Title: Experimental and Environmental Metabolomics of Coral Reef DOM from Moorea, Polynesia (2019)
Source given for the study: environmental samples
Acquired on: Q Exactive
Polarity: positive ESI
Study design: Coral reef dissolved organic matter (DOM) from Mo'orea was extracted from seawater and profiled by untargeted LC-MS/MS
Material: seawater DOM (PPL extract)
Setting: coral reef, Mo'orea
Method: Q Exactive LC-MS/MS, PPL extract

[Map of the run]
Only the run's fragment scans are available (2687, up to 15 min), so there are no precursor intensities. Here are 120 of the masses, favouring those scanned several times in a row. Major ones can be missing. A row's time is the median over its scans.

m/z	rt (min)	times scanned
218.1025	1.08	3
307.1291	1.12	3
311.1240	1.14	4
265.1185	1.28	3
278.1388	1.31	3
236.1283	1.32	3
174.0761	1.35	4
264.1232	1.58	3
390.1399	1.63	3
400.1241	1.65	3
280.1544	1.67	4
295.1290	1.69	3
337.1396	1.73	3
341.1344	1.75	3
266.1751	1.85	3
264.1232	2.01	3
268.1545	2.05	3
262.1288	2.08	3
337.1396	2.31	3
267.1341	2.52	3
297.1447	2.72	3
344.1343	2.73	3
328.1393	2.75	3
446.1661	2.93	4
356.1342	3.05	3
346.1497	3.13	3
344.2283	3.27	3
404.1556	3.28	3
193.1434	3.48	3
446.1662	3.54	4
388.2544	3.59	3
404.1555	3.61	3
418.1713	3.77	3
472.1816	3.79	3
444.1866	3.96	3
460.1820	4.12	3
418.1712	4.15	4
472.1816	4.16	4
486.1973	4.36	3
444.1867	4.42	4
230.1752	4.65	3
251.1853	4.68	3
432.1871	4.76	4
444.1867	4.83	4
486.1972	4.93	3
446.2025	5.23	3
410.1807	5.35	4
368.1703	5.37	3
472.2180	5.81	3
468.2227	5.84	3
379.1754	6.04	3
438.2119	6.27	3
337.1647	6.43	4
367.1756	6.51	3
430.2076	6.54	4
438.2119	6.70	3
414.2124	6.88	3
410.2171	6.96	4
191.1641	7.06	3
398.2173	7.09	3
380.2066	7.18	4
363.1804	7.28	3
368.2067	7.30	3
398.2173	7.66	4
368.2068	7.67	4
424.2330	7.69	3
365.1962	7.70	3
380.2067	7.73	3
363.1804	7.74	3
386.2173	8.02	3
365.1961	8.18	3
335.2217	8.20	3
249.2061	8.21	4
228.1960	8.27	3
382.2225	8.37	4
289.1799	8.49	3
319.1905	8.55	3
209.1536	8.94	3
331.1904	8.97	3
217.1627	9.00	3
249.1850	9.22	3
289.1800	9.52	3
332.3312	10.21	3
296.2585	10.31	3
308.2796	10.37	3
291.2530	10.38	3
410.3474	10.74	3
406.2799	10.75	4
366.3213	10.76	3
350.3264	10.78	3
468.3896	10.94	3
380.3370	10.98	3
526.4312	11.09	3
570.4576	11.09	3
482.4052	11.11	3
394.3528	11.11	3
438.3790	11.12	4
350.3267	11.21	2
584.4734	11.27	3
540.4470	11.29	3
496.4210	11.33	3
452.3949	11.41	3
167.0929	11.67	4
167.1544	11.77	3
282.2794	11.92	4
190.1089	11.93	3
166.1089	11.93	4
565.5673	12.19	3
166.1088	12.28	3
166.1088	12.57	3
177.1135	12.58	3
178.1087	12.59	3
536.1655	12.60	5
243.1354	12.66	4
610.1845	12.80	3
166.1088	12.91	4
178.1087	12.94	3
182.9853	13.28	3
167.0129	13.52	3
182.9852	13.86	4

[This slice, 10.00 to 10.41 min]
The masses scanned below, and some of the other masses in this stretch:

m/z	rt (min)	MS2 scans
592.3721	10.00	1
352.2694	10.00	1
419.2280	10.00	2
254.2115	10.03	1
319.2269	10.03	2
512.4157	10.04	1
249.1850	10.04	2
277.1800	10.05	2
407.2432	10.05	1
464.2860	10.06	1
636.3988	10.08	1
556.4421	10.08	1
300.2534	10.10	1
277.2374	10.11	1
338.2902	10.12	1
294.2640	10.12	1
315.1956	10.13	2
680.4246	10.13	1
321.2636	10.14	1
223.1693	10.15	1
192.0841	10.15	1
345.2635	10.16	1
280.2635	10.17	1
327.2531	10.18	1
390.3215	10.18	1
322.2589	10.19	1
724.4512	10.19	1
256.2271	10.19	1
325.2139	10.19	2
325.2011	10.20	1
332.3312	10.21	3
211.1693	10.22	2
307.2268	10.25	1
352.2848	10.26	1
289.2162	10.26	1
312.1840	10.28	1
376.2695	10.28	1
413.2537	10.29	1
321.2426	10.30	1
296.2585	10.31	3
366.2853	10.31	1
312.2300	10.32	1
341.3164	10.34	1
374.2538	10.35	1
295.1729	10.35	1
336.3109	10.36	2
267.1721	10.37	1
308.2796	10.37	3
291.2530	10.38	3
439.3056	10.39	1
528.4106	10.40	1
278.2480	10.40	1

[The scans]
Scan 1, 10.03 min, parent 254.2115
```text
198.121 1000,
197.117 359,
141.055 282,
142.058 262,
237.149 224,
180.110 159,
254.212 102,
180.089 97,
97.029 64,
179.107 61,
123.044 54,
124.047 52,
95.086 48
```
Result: Composition C15H28NO2+; not identified further. A better scan would help confirm this. Some main peaks are unassigned, so the spectrum may be mixed.

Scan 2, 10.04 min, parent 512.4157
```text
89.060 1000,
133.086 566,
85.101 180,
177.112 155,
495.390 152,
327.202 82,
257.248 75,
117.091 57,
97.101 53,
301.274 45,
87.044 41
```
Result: Tentatively Dodecylheptaglycol, CCCCCCCCCCCCOCCOCCOCCOCCOCCOCCOCCO or a related isomer (C26H54O8, [M+NH4]+). Class: Organooxygen compounds.
Fragment ions:
85.101: C6H13+
87.044: C4H7O2+
89.060: C4H9O2+
97.101: C7H13+
117.091: C6H13O2+
133.086: C6H13O3+
177.112: C8H17O4+
257.248: C16H33O2+
327.202: C14H31O8+ loss of C12H27N
495.390: C26H55O8+ loss of NH3

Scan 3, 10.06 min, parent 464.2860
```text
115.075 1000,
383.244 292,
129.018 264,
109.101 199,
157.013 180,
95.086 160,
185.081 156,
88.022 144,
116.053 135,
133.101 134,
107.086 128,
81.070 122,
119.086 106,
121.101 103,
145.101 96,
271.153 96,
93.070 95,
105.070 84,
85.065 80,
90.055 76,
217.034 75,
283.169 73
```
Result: Ion formula probably C22H42NO9+.
Fragment ions:
81.070: C6H9+
85.065: C5H9O+
93.070: C7H9+
95.086: C7H11+
105.070: C8H9+
107.086: C8H11+
109.101: C8H13+
115.075: C6H11O2+
119.086: C9H11+
121.101: C9H13+
129.018: C5H5O4+
133.101: C10H13+
145.101: C11H13+
157.013: C6H5O5+
185.081: C9H13O4+
217.034: C8H9O7+
383.244: C21H35O6+

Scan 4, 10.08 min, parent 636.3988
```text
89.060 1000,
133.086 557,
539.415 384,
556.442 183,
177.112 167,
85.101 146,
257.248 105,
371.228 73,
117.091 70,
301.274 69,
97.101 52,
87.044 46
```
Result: Likely CCCCCCCCCCCCOCCOCCOCCOCCOCCOCCOCCOCCOS(=O)(=O)O or a close isomer (C28H58O12S, [M+NH4]+).
Fragment ions:
85.101: C6H13+
87.044: C4H7O2+
89.060: C4H9O2+
97.101: C7H13+
117.091: C6H13O2+
133.086: C6H13O3+
177.112: C8H17O4+
257.248: C16H33O2+
301.274: C18H37O3+
371.228: C16H35O9+
539.415: C28H59O9+ loss of H3NO3S

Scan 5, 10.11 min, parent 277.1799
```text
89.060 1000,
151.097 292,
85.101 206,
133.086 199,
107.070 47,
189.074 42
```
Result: Likely formula C17H24O3 ([M+H]+, ion C17H25O3+).
Fragment ions:
85.101: C6H13+ loss of C11H12O3
107.070: C4H11O3+ loss of C13H14

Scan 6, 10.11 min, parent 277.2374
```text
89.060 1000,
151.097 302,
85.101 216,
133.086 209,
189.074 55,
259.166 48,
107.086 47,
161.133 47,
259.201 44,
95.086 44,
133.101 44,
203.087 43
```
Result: [M+H]+ of C15H32O4, probably 2-[2-(2-nonoxyethoxy)ethoxy]ethanol, CCCCCCCCCOCCOCCOCCO.
Fragment ions:
85.101: C6H13+ (piece *CCCCCC)
95.086: C7H11+
107.086: C8H11+
133.101: C10H13+
151.097: C6H15O4+ (piece *OCCOCCOCCO)
161.133: C12H17+
Candidates for C15H32O4 [M+H]+, with the chance of each:
2-[2-(2-nonoxyethoxy)ethoxy]ethanol, CCCCCCCCCOCCOCCOCCO (70%)
2-[2-[2-(2-methyloctoxy)ethoxy]ethoxy]ethanol, CCCCCCC(C)COCCOCCOCCO (3%)
other (27%)

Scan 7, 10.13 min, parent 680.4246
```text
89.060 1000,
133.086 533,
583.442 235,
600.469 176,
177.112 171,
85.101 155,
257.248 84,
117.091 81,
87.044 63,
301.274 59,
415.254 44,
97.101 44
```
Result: Tentatively CCCCCCCCCCCCOCCOCCOCCOCCOCCOCCOCCOCCOCCOS(=O)(=O)O or a related isomer (C30H62O13S, [M+NH4]+).
Fragment ions:
85.101: C6H13+
87.044: C4H7O2+
89.060: C4H9O2+
97.101: C7H13+
117.091: C6H13O2+
133.086: C6H13O3+
177.112: C8H17O4+
257.248: C16H33O2+
301.274: C18H37O3+
415.254: C18H39O10+
583.442: C30H63O10+ loss of H3NO3S

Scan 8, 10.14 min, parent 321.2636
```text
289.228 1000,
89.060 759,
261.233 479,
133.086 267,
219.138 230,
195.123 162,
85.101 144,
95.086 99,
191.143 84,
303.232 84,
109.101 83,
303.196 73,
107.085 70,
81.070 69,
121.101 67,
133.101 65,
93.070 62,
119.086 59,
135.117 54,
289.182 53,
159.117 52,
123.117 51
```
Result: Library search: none. No formula scored well. Small ions: 133.086 C6H13O3+, 121.101 C9H13+, 119.086 C9H11+, 109.101 C8H13+, 107.085 C8H11+, 95.086 C7H11+, 93.070 C7H9+, 89.060 C4H9O2+, 85.101 C6H13+, 81.070 C6H9+. Commonly read as 133.086 (polyethylene glycol unit), 89.060 (polyethylene glycol unit), though other structures fit.

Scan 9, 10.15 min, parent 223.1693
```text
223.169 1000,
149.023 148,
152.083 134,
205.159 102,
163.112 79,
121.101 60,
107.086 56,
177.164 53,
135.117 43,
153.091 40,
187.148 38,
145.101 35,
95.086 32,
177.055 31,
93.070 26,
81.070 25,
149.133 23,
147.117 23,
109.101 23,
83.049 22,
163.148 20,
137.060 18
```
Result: Likely formula C14H22O2 ([M+H]+, ion C14H23O2+).
Fragment ions:
81.070: C6H9+ loss of C8H14O2
83.049: C5H7O+ loss of C9H16O
93.070: C7H9+ loss of C7H14O2
95.086: C7H11+ loss of C7H12O2
107.086: C8H11+ loss of C6H12O2
109.101: C8H13+ loss of C6H10O2
121.101: C9H13+ loss of C5H10O2
135.117: C10H15+ loss of C4H8O2
137.060: C8H9O2+ loss of C6H14
145.101: C11H13+
147.117: C11H15+ loss of C3H8O2
149.133: C11H17+ loss of C3H6O2
152.083: C9H12O2+•
153.091: C9H13O2+ loss of C5H10
163.112: C11H15O+ loss of C3H8O
163.148: C12H19+ loss of C2H4O2
177.164: C13H21+ loss of CH2O2
187.148: C14H19+ loss of 2 H2O
205.159: C14H21O+ loss of H2O
223.169: C14H23O2+ precursor

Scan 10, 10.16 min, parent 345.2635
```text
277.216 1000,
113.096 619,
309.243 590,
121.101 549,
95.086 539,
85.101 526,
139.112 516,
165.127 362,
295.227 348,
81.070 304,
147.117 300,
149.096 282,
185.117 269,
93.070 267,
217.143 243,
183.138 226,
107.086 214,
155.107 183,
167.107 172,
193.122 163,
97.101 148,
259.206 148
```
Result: A weak lead: FA 18:1;O3 methyl ester, C19H36O5, [M+H]+.
Fragment ions:
81.070: C6H9+
85.101: C6H13+
93.070: C7H9+
95.086: C7H11+
97.101: C7H13+
107.086: C8H11+
113.096: C7H13O+
121.101: C9H13+
139.112: C9H15O+
147.117: C11H15+
149.096: C10H13O+
155.107: C9H15O2+ loss of C10H22O3
165.127: C11H17O+
167.107: C10H15O2+
183.138: C11H19O2+ loss of C8H18O3
185.117: C10H17O3+ loss of C9H20O2
217.143: C11H21O4+ loss of C8H16O
259.206: C18H27O+
277.216: C18H29O2+
295.227: C18H31O3+
309.243: C19H33O3+ loss of 2 H2O

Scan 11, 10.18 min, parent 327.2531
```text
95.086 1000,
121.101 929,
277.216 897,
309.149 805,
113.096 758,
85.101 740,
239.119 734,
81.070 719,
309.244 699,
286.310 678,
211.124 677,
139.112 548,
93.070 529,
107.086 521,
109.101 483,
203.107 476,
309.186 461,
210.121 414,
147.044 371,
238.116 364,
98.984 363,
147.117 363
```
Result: Likely formula C19H34O4 ([M+H]+, ion C19H35O4+).
Fragment ions:
81.070: C6H9+
85.101: C6H13+
93.070: C7H9+
95.086: C7H11+
107.086: C8H11+
109.101: C8H13+
113.096: C7H13O+
121.101: C9H13+
139.112: C9H15O+ loss of C10H20O3
147.117: C11H15+
277.216: C18H29O2+

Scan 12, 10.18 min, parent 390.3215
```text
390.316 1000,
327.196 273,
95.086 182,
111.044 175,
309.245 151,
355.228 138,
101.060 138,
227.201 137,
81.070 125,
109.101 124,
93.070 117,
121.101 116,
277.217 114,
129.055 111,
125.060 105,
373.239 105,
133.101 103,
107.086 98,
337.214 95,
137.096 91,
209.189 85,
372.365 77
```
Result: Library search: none. No formula scored well. Small ions: 137.096 C9H13O+, 133.101 C10H13+, 129.055 C6H9O3+, 125.060 C7H9O2+, 121.101 C9H13+, 111.044 C6H7O2+, 109.101 C8H13+, 107.086 C8H11+, 101.060 C5H9O2+, 95.086 C7H11+, 93.070 C7H9+, 81.070 C6H9+.

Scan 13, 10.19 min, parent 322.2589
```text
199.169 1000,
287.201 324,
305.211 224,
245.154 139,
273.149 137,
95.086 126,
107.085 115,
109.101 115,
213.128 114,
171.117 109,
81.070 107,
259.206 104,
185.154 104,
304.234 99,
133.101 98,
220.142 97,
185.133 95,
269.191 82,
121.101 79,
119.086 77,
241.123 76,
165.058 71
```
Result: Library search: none. No formula scored well. Small ions: 121.101 C9H13+, 119.086 C9H11+, 109.101 C8H13+, 107.085 C8H11+, 95.086 C7H11+, 81.070 C6H9+.

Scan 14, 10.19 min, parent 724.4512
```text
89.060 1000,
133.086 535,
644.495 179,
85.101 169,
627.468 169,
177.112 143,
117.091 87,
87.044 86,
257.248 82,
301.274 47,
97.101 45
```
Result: Tentatively CCCCCCCCCCCCOCCOCCOCCOCCOCCOCCOCCOCCOCCOCCOS(=O)(=O)O or a related isomer (C32H66O14S, [M+NH4]+).
Fragment ions:
85.101: C6H13+
87.044: C4H7O2+
89.060: C4H9O2+
97.101: C7H13+
117.091: C6H13O2+
133.086: C6H13O3+
177.112: C8H17O4+
257.248: C16H33O2+
301.274: C18H37O3+
627.468: C32H67O11+ loss of H3NO3S

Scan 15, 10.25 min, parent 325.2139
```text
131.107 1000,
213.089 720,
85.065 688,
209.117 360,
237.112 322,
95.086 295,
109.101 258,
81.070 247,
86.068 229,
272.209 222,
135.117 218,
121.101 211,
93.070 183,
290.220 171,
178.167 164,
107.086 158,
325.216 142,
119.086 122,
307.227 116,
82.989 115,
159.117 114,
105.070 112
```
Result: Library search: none. Tentative formulas, best first: C15H34O5P+, score 0.14. Small ions: 159.117 C12H15+, 135.117 C10H15+, 131.107 C7H15O2+, 121.101 C9H13+, 119.086 C9H11+, 109.101 C8H13+, 107.086 C8H11+, 105.070 C8H9+, 95.086 C7H11+, 93.070 C7H9+, 85.065 C5H9O+, 81.070 C6H9+.

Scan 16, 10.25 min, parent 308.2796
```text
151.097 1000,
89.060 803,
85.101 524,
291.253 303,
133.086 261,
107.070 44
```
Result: Tentatively 2-[2-(2-decoxyethoxy)ethoxy]ethanol, CCCCCCCCCCOCCOCCOCCO or a related isomer (C16H34O4, [M+NH4]+).
Fragment ions:
85.101: C6H13+
107.070: C4H11O3+
151.097: C6H15O4+ loss of C10H23N
291.253: C16H35O4+ loss of NH3

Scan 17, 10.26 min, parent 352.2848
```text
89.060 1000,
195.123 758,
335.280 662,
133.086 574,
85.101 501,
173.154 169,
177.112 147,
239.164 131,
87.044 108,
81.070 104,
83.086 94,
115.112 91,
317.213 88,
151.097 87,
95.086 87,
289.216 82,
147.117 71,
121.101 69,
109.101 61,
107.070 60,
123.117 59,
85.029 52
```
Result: Ion formula probably C21H38NO3+.
Fragment ions:
81.070: C6H9+
83.086: C6H11+
85.029: C4H5O2+
85.101: C6H13+
87.044: C4H7O2+
95.086: C7H11+
107.070: C4H11O3+
109.101: C8H13+
115.112: C7H15O+
121.101: C9H13+
123.117: C9H15+
147.117: C11H15+
173.154: C10H21O2+ loss of C11H17NO
239.164: C14H23O3+ loss of C7H15N
289.216: C19H29O2+

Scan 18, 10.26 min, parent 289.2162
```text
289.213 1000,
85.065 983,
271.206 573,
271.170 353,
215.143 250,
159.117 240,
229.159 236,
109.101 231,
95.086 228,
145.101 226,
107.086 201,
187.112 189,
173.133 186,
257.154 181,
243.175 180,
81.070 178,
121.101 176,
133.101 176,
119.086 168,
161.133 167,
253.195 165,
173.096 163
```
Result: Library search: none. No formula scored well. Losses from the precursor: H2O to 271.206, 2 H2O to 253.195, C2H6O to 243.175. Small ions: 173.133 C13H17+, 161.133 C12H17+, 159.117 C12H15+, 145.101 C11H13+, 133.101 C10H13+, 121.101 C9H13+, 119.086 C9H11+, 109.101 C8H13+, 107.086 C8H11+, 95.086 C7H11+, 85.065 C5H9O+, 81.070 C6H9+.

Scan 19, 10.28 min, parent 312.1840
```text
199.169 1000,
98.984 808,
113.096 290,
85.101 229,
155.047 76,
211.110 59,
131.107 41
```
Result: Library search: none. No formula scored well. Small ions: 113.096 C7H13O+, 85.101 C6H13+.

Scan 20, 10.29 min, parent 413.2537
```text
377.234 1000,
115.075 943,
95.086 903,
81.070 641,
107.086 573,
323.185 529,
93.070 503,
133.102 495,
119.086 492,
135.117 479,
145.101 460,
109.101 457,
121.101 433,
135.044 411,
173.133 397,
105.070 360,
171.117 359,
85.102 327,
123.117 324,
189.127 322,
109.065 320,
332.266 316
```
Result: Likely formula C22H36O7 ([M+H]+, ion C22H37O7+).
Fragment ions:
81.070: C6H9+
85.102: C6H13+
93.070: C7H9+
95.086: C7H11+
105.070: C8H9+
107.086: C8H11+
109.065: C7H9O+
109.101: C8H13+
115.075: C6H11O2+
119.086: C9H11+
121.101: C9H13+
123.117: C9H15+
133.102: C10H13+
135.044: C8H7O2+
135.117: C10H15+
145.101: C11H13+
171.117: C13H15+
173.133: C13H17+
189.127: C13H17O+
323.185: C18H27O5+ loss of C4H10O2

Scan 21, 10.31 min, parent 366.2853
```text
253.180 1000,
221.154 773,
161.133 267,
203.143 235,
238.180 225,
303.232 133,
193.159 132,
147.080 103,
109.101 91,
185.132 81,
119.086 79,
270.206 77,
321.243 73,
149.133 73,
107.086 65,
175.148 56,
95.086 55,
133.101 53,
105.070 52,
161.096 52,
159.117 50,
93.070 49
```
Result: Ion formula probably C18H40NO6+. A better scan would help confirm this.
Fragment ions:
93.070: C7H9+
95.086: C7H11+
105.070: C8H9+
107.086: C8H11+
109.101: C8H13+
119.086: C9H11+
133.101: C10H13+
147.080: C10H11O+
149.133: C11H17+
159.117: C12H15+
161.096: C11H13O+
161.133: C12H17+
175.148: C13H19+
185.132: C14H17+
193.159: C13H21O+
253.180: C15H25O3+
270.206: C15H28NO3+

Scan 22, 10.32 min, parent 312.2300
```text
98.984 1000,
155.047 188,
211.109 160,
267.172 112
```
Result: Likely formula C14H31O4P ([M+NH4]+, ion C14H35NO4P+). Class: Organic phosphoric acids and derivatives.
Fragment ions:
98.984: H4O4P+
155.047: C4H12O4P+ loss of C10H23N
211.109: C8H20O4P+ loss of C6H15N
267.172: C12H28O4P+ loss of C2H7N
Candidates for C14H31O4P [M+NH4]+, with the chance of each:
dibutyl hexyl phosphate, CCCCCCOP(=O)(OCCCC)OCCCC (11%)
butyl ethyl octyl phosphate, CCCCCCCCOP(=O)(OCC)OCCCC (4%)
other (85%)

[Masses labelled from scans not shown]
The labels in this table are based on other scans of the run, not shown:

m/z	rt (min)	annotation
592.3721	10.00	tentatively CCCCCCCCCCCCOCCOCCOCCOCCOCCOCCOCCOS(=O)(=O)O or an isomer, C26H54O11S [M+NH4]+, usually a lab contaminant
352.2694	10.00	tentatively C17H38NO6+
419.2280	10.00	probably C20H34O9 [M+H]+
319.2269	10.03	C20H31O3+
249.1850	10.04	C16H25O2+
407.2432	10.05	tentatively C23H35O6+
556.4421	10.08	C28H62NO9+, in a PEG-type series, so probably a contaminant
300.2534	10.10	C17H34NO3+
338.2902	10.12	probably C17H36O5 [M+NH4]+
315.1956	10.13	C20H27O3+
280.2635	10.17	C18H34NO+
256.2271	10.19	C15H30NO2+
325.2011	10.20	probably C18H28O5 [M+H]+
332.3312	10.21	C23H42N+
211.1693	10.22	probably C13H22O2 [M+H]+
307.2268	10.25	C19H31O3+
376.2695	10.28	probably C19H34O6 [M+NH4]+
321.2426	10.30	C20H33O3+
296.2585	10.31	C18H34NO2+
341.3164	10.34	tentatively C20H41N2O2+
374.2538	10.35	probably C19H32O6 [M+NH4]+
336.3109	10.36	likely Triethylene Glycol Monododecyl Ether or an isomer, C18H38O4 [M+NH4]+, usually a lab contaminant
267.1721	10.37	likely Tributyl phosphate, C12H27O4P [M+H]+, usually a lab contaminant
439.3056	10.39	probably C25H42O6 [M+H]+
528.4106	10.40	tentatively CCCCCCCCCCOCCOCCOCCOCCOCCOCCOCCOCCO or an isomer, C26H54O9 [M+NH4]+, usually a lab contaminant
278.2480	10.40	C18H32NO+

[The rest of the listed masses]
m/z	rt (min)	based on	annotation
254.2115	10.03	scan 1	probably C15H28NO2+ (the spectrum may be mixed)
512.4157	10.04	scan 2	tentatively Dodecylheptaglycol or an isomer, C26H54O8 [M+NH4]+, usually a lab contaminant
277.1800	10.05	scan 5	probably C17H24O3 [M+H]+
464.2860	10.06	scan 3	tentatively C22H42NO9+
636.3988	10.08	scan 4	likely CCCCCCCCCCCCOCCOCCOCCOCCOCCOCCOCCOCCOS(=O)(=O)O or an isomer, C28H58O12S [M+NH4]+, usually a lab contaminant
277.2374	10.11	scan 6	likely 2-[2-(2-nonoxyethoxy)ethoxy]ethanol, C15H32O4 [M+H]+, usually a lab contaminant
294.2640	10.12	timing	probably [M+NH4]+ of the molecule that gives 277.2374 (likely 2-[2-(2-nonoxyethoxy)ethoxy]ethanol), usually a lab contaminant
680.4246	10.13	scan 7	tentatively CCCCCCCCCCCCOCCOCCOCCOCCOCCOCCOCCOCCOCCOS(=O)(=O)O or an isomer, C30H62O13S [M+NH4]+, usually a lab contaminant
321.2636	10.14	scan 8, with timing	probably [M+H]+ of the molecule that gives 338.2902 (C17H36O5)
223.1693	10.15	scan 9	probably C14H22O2 [M+H]+
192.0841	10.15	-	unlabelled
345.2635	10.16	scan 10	tentatively FA 18:1;O3 methyl ester, C19H36O5 [M+H]+
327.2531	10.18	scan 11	probably C19H34O4 [M+H]+
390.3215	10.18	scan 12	unlabelled
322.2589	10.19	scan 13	unlabelled
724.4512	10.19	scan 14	tentatively CCCCCCCCCCCCOCCOCCOCCOCCOCCOCCOCCOCCOCCOCCOS(=O)(=O)O or an isomer, C32H66O14S [M+NH4]+, usually a lab contaminant
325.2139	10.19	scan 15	unlabelled
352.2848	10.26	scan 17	tentatively C21H38NO3+
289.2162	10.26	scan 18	unlabelled
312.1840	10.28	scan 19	unlabelled
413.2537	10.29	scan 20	probably C22H36O7 [M+H]+
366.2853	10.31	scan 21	tentatively C18H40NO6+
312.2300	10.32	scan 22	probably C14H31O4P [M+NH4]+
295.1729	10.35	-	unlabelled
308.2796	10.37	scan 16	tentatively 2-[2-(2-decoxyethoxy)ethoxy]ethanol or an isomer, C16H34O4 [M+NH4]+, usually a lab contaminant
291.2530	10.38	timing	probably [M+H]+ of the molecule that gives 308.2796 (tentatively 2-[2-(2-decoxyethoxy)ethoxy]ethanol or an isomer), usually a lab contaminant

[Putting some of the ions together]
- At 10.11 min, 2 masses probably come from one molecule, likely 2-[2-(2-nonoxyethoxy)ethoxy]ethanol (C15H32O4), usually a lab contaminant: 277.2374 [M+H]+ and 294.2640 [M+NH4]+.
- At 10.12 min, 2 masses probably come from one molecule, C17H36O5: 338.2902 [M+NH4]+ and 321.2636 [M+H]+.
- At 10.37 min, 2 masses probably come from one molecule, tentatively 2-[2-(2-decoxyethoxy)ethoxy]ethanol or an isomer (C16H34O4), usually a lab contaminant: 308.2796 [M+NH4]+ and 291.2530 [M+H]+.